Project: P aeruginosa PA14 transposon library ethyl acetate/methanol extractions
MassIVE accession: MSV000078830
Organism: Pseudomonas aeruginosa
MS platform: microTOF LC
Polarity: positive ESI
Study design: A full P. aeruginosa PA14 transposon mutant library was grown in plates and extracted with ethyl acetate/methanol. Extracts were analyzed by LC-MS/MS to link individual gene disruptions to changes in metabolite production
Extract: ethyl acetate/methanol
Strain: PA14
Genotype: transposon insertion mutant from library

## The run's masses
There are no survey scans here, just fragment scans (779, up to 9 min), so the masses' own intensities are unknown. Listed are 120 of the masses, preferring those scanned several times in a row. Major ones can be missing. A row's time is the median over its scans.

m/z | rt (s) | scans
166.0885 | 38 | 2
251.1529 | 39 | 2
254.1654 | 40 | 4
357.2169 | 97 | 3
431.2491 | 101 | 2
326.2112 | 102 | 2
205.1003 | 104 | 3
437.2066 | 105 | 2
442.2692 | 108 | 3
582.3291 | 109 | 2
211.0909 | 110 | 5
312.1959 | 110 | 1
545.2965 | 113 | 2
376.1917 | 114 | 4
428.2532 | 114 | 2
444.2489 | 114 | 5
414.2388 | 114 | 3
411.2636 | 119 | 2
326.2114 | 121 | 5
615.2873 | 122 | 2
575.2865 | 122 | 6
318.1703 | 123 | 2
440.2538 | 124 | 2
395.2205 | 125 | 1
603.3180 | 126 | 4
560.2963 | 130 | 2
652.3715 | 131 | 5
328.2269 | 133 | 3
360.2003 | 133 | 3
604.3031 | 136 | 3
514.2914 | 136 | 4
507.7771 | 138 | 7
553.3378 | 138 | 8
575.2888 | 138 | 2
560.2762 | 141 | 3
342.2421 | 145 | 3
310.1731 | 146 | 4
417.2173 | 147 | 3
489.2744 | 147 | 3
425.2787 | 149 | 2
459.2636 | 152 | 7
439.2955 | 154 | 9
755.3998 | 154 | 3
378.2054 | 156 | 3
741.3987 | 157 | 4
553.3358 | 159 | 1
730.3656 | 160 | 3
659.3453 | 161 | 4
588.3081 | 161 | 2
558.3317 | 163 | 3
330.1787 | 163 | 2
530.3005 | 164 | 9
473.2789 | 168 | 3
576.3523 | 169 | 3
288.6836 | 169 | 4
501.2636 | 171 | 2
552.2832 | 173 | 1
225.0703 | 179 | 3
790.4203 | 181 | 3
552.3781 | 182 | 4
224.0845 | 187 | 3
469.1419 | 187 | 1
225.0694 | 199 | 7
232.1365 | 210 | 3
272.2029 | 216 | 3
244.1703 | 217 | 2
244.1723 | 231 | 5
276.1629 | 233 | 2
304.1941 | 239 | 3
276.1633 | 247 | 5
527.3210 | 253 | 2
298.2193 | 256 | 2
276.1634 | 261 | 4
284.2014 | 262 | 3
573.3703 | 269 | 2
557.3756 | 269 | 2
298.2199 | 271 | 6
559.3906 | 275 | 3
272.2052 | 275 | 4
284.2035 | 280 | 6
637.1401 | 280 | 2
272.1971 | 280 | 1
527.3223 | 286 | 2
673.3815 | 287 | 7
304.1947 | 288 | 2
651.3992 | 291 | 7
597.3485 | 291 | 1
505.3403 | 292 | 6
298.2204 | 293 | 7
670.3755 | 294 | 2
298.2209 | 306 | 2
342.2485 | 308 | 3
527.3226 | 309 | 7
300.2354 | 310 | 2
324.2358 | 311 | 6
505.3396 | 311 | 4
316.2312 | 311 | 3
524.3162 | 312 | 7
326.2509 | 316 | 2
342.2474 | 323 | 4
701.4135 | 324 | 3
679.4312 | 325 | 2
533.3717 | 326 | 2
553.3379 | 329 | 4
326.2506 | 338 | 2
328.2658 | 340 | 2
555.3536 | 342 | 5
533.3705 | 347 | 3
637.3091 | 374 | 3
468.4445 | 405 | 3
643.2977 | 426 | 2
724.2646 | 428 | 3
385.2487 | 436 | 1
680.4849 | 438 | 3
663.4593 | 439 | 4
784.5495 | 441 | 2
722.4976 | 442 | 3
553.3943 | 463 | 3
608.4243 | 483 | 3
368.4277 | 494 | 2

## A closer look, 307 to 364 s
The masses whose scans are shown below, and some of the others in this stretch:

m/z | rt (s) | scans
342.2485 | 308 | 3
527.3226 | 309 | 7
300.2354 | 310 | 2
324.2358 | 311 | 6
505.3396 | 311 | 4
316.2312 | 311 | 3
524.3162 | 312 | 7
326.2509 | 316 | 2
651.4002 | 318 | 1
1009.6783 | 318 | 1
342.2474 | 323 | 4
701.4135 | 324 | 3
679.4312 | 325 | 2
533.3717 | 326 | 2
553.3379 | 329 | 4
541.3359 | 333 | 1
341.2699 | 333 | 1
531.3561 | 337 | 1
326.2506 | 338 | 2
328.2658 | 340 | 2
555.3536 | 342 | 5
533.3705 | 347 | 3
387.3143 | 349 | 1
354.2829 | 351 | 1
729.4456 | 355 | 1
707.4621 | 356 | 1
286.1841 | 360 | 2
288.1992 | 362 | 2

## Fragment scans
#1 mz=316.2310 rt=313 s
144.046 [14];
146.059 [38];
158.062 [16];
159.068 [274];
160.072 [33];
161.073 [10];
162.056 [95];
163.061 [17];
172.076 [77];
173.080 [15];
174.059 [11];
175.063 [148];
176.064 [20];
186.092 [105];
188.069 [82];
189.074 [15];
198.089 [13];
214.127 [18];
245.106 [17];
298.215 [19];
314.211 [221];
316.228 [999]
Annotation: Likely formula C20H29NO2 ([M+H]+, ion C20H30NO2+).
Annotated peaks: 144.046 = C9H6NO+; 146.059 = C9H8NO+; 162.056 = C9H8NO2+; 172.076 = C11H10NO+; 186.092 = C12H12NO+; 188.069 = C11H10NO2+; 298.215 = C20H28NO+; 316.228 = C20H30NO2+ precursor

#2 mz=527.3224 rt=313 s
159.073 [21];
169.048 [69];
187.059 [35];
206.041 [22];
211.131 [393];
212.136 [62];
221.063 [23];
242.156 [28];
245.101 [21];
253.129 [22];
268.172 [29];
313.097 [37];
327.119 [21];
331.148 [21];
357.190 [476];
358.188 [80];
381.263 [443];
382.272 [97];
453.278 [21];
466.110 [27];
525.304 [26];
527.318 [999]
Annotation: [M+Na]+ of C26H48O9; probably Rha-C10-C10, CCCCCCCC(CC(=O)O)OC(=O)CC(CCCCCCC)OC1OC(C)C(O)C(O)C1O or a near isomer. Class: Fatty Acyls.
Annotated peaks: 221.063 = C6H14NaO7+; 253.129 = C10H21O7+; 453.278 = C23H42NaO7+; 527.318 = C26H48NaO9+ precursor

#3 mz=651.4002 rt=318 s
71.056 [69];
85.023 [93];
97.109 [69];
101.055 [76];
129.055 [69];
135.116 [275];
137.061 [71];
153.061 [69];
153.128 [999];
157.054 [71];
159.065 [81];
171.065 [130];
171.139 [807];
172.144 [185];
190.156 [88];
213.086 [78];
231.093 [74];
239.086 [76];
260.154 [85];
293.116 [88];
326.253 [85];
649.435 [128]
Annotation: Likely formula C32H58O13 ([M+H]+, ion C32H59O13+).
Annotated peaks: 129.055 = C6H9O3+; 135.116 = C10H15+; 137.061 = C8H9O2+; 153.128 = C10H17O+; 159.065 = C7H11O4+; 171.065 = C8H11O4+; 171.139 = C10H19O2+; 239.086 = C19H11+; 293.116 = C19H17O3+
Chance of each structure for C32H58O13 [M+H]+: CCCCCCCC(CC(=O)O)OC(=O)CC(CCCCCCC)OC1OC(C)C(O)C(OC2OC(C)C(O)C(O)C2O)C1O 38%; Rha-Rha-C10-C10, CCCCCCCC(CC(=O)O)OC(=O)CC(CCCCCCC)OC1OC(C)C(O)C(O)C1OC1OC(C)C(O)C(O)C1O 21%; other 41%

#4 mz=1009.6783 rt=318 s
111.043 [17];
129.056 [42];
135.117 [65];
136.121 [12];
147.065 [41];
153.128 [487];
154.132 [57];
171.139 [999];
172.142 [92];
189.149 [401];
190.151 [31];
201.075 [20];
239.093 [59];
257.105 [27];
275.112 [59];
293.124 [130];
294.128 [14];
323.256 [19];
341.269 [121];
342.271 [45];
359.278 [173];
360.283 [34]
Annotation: Tentatively Rha-C10-C10, CCCCCCCC(CC(=O)O)OC(=O)CC(CCCCCCC)OC1OC(C)C(O)C(O)C1O or a related isomer (C26H48O9, [2M+H]+). This ion alone may not settle the call.
Annotated peaks: 129.056 = C6H9O3+; 135.117 = C10H15+; 147.065 = C6H11O4+; 153.128 = C10H17O+; 171.139 = C10H19O2+; 189.149 = C10H21O3+; 239.093 = C12H15O5+; 275.112 = C12H19O7+; 293.124 = C12H21O8+; 341.269 = C20H37O4+; 359.278 = C20H39O5+

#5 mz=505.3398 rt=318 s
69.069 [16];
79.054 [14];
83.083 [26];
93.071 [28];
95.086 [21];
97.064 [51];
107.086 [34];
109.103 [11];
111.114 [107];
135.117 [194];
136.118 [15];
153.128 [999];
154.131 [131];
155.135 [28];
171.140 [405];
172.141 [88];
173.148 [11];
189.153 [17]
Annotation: Comes out with scan 2, and together they fit one molecule, C26H48O9, as [M+Na]+ there and [M+H]+ here. [M+H]+ of C26H48O9; probably Rha-C10-C10, CCCCCCCC(CC(=O)O)OC(=O)CC(CCCCCCC)OC1OC(C)C(O)C(O)C1O or a near isomer. Class: Fatty Acyls.
Annotated peaks: 97.064 = C6H9O+; 135.117 = C10H15+; 153.128 = C10H17O+; 171.140 = C10H19O2+

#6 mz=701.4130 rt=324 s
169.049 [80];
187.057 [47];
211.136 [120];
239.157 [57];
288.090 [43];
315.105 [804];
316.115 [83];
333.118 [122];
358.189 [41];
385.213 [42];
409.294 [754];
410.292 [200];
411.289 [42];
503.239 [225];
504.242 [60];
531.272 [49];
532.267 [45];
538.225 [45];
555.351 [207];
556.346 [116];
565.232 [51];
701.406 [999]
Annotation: Likely formula C34H62O13 ([M+Na]+, ion C34H62NaO13+). Class: Fatty Acyls.
Annotated peaks: 187.057 = C6H12NaO5+; 531.272 = C24H44NaO11+; 555.351 = C28H52NaO9+; 701.406 = C34H62NaO13+ precursor

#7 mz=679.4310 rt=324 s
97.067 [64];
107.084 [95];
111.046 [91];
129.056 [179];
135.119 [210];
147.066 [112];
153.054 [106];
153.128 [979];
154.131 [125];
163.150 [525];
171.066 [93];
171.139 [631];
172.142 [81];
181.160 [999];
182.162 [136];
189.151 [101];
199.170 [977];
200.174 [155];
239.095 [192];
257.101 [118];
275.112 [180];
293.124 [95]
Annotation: Elutes with scan 6, and the two masses fit one molecule, C34H62O13, as [M+Na]+ there and [M+H]+ here. Tentatively CCCCCCCCCC(CC(=O)OC(CCCCCCC)CC(=O)O)OC1OC(C)C(O)C(O)C1OC1OC(C)C(O)C(O)C1O or a related isomer (C34H62O13, [M+H]+). Class: Fatty Acyls.
Annotated peaks: 107.084 = C8H11+; 111.046 = C6H7O2+; 129.056 = C6H9O3+; 147.066 = C6H11O4+; 153.054 = C8H9O3+; 153.128 = C10H17O+; 163.150 = C12H19+; 171.066 = C8H11O4+; 171.139 = C10H19O2+; 181.160 = C12H21O+; 199.170 = C12H23O2+; 257.101 = C12H17O6+; 275.112 = C12H19O7+; 293.124 = C12H21O8+
Chance of each structure for C34H62O13 [M+H]+: CCCCCCCCCC(CC(=O)OC(CCCCCCC)CC(=O)O)OC1OC(C)C(O)C(O)C1OC1OC(C)C(O)C(O)C1O 18%; CCCCCCCCCC(CC(=O)O)OC(=O)CC(CCCCCCC)OC1OC(C)C(O)C(O)C1OC1OC(C)C(O)C(O)C1O 14%; other 68%

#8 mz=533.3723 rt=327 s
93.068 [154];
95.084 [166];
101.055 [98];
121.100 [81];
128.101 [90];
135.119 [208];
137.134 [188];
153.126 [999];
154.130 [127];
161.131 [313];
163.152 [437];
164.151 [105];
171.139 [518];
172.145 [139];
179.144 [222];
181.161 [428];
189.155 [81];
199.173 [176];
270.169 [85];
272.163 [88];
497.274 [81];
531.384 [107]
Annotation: Best ion formula, uncertain: C28H53O9+.
Annotated peaks: 95.084 = C7H11+; 121.100 = C9H13+; 135.119 = C10H15+; 137.134 = C10H17+; 153.126 = C10H17O+; 161.131 = C12H17+; 171.139 = C10H19O2+; 179.144 = C12H19O+

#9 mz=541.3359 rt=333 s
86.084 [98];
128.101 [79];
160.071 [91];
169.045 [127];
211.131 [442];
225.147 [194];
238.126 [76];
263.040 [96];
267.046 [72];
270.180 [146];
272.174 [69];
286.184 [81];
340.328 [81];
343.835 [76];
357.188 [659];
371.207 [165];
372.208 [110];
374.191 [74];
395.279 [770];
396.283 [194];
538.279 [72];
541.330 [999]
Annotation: Best ion formula, uncertain: C27H50NaO9+.
Chance of each structure for C27H50O9 [M+Na]+: CCCCCCCC(COC1OC(C)C(O)C(O)C1O)CC(=O)OC(CCCCCCC)CC(=O)O 7%; CCCCCCCCC(CC(=O)OC(CCCCCCC)CC(=O)O)OC1OC(C)C(O)C(O)C1O 4%; other 89%

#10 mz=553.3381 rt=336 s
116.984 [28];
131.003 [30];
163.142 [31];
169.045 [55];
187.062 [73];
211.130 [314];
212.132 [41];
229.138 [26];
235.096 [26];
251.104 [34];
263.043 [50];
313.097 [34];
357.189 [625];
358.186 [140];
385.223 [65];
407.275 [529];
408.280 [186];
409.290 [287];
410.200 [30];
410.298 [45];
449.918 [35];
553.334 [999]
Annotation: Likely formula C28H50O9 ([M+Na]+, ion C28H50NaO9+). Class: Fatty Acyls. A better scan would help confirm this.
Annotated peaks: 116.984 = C3HO5+; 169.045 = C6H10NaO4+; 211.130 = C10H20NaO3+; 407.275 = C22H40NaO5+; 553.334 = C28H50NaO9+ precursor
Chance of each structure for C28H50O9 [M+Na]+: CCCCCCC=CCC(CC(=O)OC(CCCCCCC)CC(=O)O)OC1OC(C)C(O)C(O)C1O 16%; CCCCCCCC=CC(CC(=O)O)OC(=O)CC(CCCCCCC)OC1OC(C)C(O)C(O)C1O (in silico) 5%; other 79%

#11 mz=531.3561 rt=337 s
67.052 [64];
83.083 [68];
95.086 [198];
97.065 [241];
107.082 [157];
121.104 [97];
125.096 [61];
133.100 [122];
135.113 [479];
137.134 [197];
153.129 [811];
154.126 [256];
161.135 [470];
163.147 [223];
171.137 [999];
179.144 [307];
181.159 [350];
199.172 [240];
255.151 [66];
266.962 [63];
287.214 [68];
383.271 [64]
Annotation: Likely formula C28H50O9 ([M+H]+, ion C28H51O9+). Class: Fatty Acyls.
Annotated peaks: 95.086 = C7H11+; 97.065 = C6H9O+; 125.096 = C8H13O+; 133.100 = C10H13+; 137.134 = C10H17+; 153.129 = C10H17O+; 163.147 = C12H19+; 171.137 = C10H19O2+; 179.144 = C12H19O+; 181.159 = C12H21O+; 199.172 = C12H23O2+

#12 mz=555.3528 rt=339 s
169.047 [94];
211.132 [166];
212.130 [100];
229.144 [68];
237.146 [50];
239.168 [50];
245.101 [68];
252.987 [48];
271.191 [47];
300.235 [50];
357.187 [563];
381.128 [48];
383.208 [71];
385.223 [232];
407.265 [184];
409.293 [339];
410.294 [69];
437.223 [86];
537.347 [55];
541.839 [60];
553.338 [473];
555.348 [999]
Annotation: Tentatively CCCCCCCCCC(CC(=O)O)OC(=O)CC(CCCCCCC)OC1OC(C)C(O)C(O)C1O or a related isomer (C28H52O9, [M+Na]+). A better scan would help confirm this.
Annotated peaks: 169.047 = C6H10NaO4+; 383.208 = C18H32NaO7+; 407.265 = C20H39O8+; 409.293 = C22H42NaO5+; 555.348 = C28H52NaO9+ precursor
Chance of each structure for C28H52O9 [M+Na]+: CCCCCCCCCC(CC(=O)O)OC(=O)CC(CCCCCCC)OC1OC(C)C(O)C(O)C1O 34%; CCCCCCCCCC(CC(=O)OC(CCCCCCC)CC(=O)O)OC1OC(C)C(O)C(O)C1O 11%; other 55%

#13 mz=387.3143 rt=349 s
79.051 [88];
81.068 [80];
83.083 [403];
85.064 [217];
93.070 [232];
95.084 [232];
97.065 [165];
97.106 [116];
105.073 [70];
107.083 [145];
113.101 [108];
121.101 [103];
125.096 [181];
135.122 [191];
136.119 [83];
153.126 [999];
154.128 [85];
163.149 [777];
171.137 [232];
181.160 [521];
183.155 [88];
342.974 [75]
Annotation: Best ion formula, uncertain: C22H43O5+.
Annotated peaks: 85.064 = C5H9O+; 93.070 = C7H9+; 95.084 = C7H11+; 97.065 = C6H9O+; 121.101 = C9H13+; 125.096 = C8H13O+; 153.126 = C10H17O+; 163.149 = C12H19+; 171.137 = C10H19O2+; 181.160 = C12H21O+
Chance of each structure for C22H42O5 [M+H]+: 3-(10-hydroxydecanoyloxy)dodecanoic acid, CCCCCCCCCC(CC(=O)O)OC(=O)CCCCCCCCCO 48%; other 52%

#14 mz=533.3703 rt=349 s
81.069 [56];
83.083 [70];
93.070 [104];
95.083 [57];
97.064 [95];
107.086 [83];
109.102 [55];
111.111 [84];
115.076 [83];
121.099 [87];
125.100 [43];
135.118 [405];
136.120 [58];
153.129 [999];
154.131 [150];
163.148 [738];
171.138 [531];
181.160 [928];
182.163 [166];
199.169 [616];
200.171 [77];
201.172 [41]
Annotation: Appears at about the same time as scan 12, and together they fit one molecule, C28H52O9, as [M+Na]+ there and [M+H]+ here. Going by this scan only: Tentatively CCCCCCCCCC(CC(=O)OC(CCCCCCC)CC(=O)O)OC1OC(C)C(O)C(O)C1O or a related isomer (C28H52O9, [M+H]+). Class: Fatty Acyls.
Annotated peaks: 81.069 = C6H9+; 93.070 = C7H9+; 97.064 = C6H9O+; 107.086 = C8H11+; 109.102 = C8H13+; 115.076 = C6H11O2+; 121.099 = C9H13+; 135.118 = C10H15+; 153.129 = C10H17O+; 163.148 = C12H19+; 171.138 = C10H19O2+; 181.160 = C12H21O+; 199.169 = C12H23O2+
Chance of each structure for C28H52O9 [M+H]+: CCCCCCCCCC(CC(=O)OC(CCCCCCC)CC(=O)O)OC1OC(C)C(O)C(O)C1O 26%; CCCCCCCCCC(CC(=O)O)OC(=O)CC(CCCCCCC)OC1OC(C)C(O)C(O)C1O 18%; other 56%

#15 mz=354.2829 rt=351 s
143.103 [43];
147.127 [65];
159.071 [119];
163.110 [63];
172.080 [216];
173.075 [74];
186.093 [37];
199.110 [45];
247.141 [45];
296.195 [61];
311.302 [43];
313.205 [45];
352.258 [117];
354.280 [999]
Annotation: Best ion formula, uncertain: C24H36NO+. A better scan would help confirm this.

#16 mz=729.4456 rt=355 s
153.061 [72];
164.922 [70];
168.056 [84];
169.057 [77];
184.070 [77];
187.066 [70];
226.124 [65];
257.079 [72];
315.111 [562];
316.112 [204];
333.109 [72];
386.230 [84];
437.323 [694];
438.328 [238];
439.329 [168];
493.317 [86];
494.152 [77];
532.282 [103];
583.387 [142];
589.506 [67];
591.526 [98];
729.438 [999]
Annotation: Likely formula C36H66O13 ([M+Na]+, ion C36H66NaO13+). Class: Fatty Acyls. A better scan would help confirm this.
Annotated peaks: 493.317 = C26H46NaO7+; 729.438 = C36H66NaO13+ precursor
Chance of each structure for C36H66O13 [M+Na]+: CCCCCCCCCCCC(CC(=O)OC(CCCCCCC)CC(=O)O)OC1OC(C)C(O)C(O)C1OC1OC(C)C(O)C(O)C1O (in silico) 16%; other 84%

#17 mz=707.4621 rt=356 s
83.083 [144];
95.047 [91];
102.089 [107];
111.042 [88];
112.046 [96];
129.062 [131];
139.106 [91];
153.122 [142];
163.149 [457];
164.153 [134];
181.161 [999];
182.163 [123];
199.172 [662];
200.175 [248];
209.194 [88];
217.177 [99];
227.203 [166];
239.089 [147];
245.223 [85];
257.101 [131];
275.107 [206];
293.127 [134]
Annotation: Appears at about the same time as scan 16, and together they fit one molecule, C36H66O13, as [M+Na]+ there and [M+H]+ here. So this ion is probably C36H67O13+.

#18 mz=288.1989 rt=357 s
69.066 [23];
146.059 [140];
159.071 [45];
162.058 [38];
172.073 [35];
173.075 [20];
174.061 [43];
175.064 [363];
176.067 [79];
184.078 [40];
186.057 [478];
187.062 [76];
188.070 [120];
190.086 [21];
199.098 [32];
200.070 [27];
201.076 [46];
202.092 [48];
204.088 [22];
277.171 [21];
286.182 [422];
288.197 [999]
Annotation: Composition C18H26NO2+; not identified further.

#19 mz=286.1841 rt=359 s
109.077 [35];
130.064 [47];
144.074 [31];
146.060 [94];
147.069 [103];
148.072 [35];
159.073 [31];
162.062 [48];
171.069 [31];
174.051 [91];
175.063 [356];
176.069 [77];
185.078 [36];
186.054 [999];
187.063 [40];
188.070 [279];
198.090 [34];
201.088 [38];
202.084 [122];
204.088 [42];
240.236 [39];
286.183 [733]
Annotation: Reads as calcium adduct ion (CaC15H29NNa+).

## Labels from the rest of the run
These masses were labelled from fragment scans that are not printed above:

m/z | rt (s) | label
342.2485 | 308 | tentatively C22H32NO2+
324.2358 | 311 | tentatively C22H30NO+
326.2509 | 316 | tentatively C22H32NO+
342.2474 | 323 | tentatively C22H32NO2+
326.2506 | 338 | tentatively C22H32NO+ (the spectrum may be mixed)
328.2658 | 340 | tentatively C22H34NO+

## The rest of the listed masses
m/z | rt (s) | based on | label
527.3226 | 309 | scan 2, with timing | probably [M+Na]+ of the molecule that gives 505.3396 (likely Rha-C10-C10 or an isomer)
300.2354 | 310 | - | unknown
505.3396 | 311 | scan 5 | likely Rha-C10-C10 or an isomer, C26H48O9 [M+H]+
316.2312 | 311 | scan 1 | probably C20H29NO2 [M+H]+
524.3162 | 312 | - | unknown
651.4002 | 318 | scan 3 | probably C32H58O13 [M+H]+
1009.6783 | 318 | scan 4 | tentatively Rha-C10-C10 or an isomer, C26H48O9 [2M+H]+
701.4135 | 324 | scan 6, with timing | probably [M+Na]+ of the molecule that gives 679.4312 (C34H62O13)
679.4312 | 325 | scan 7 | tentatively CCCCCCCCCC(CC(=O)OC(CCCCCCC)CC(=O)O)OC1OC(C)C(O)C(O)C1OC1OC(C)C(O)C(O)C1O or an isomer, C34H62O13 [M+H]+
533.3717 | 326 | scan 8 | tentatively C28H53O9+
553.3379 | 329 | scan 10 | probably C28H50O9 [M+Na]+
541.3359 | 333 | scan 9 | tentatively C27H50NaO9+
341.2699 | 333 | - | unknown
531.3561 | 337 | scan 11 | probably C28H50O9 [M+H]+
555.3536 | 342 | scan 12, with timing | tentatively CCCCCCCCCC(CC(=O)O)OC(=O)CC(CCCCCCC)OC1OC(C)C(O)C(O)C1O or an isomer, C28H52O9 [M+Na]+, though it may just be [M+Na]+ of the molecule that gives 533.3705 (C28H52O9)
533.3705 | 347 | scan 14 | tentatively CCCCCCCCCC(CC(=O)OC(CCCCCCC)CC(=O)O)OC1OC(C)C(O)C(O)C1O or an isomer, C28H52O9 [M+H]+
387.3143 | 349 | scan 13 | tentatively C22H43O5+
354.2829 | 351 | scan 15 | tentatively C24H36NO+
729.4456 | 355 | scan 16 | probably C36H66O13 [M+Na]+
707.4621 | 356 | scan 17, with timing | probably [M+H]+ of the molecule that gives 729.4456 (C36H66O13)
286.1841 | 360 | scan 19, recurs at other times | probably a calcium adduct ion (perhaps background, or a peak's tail)
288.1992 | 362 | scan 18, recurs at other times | probably C18H26NO2+ (perhaps background, or a peak's tail)

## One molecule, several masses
- At 311 s, 2 masses probably come from one molecule, likely Rha-C10-C10 or an isomer (C26H48O9): 505.3396 [M+H]+ and 527.3226 [M+Na]+.
- At 325 s, 2 masses probably come from one molecule, tentatively CCCCCCCCCC(CC(=O)OC(CCCCCCC)CC(=O)O)OC1OC(C)C(O)C(O)C1OC1OC(C)C(O)C(O)C1O or an isomer (C34H62O13): 679.4312 [M+H]+ and 701.4135 [M+Na]+.
- At 355 s, 2 masses probably come from one molecule, C36H66O13: 729.4456 [M+Na]+ and 707.4621 [M+H]+.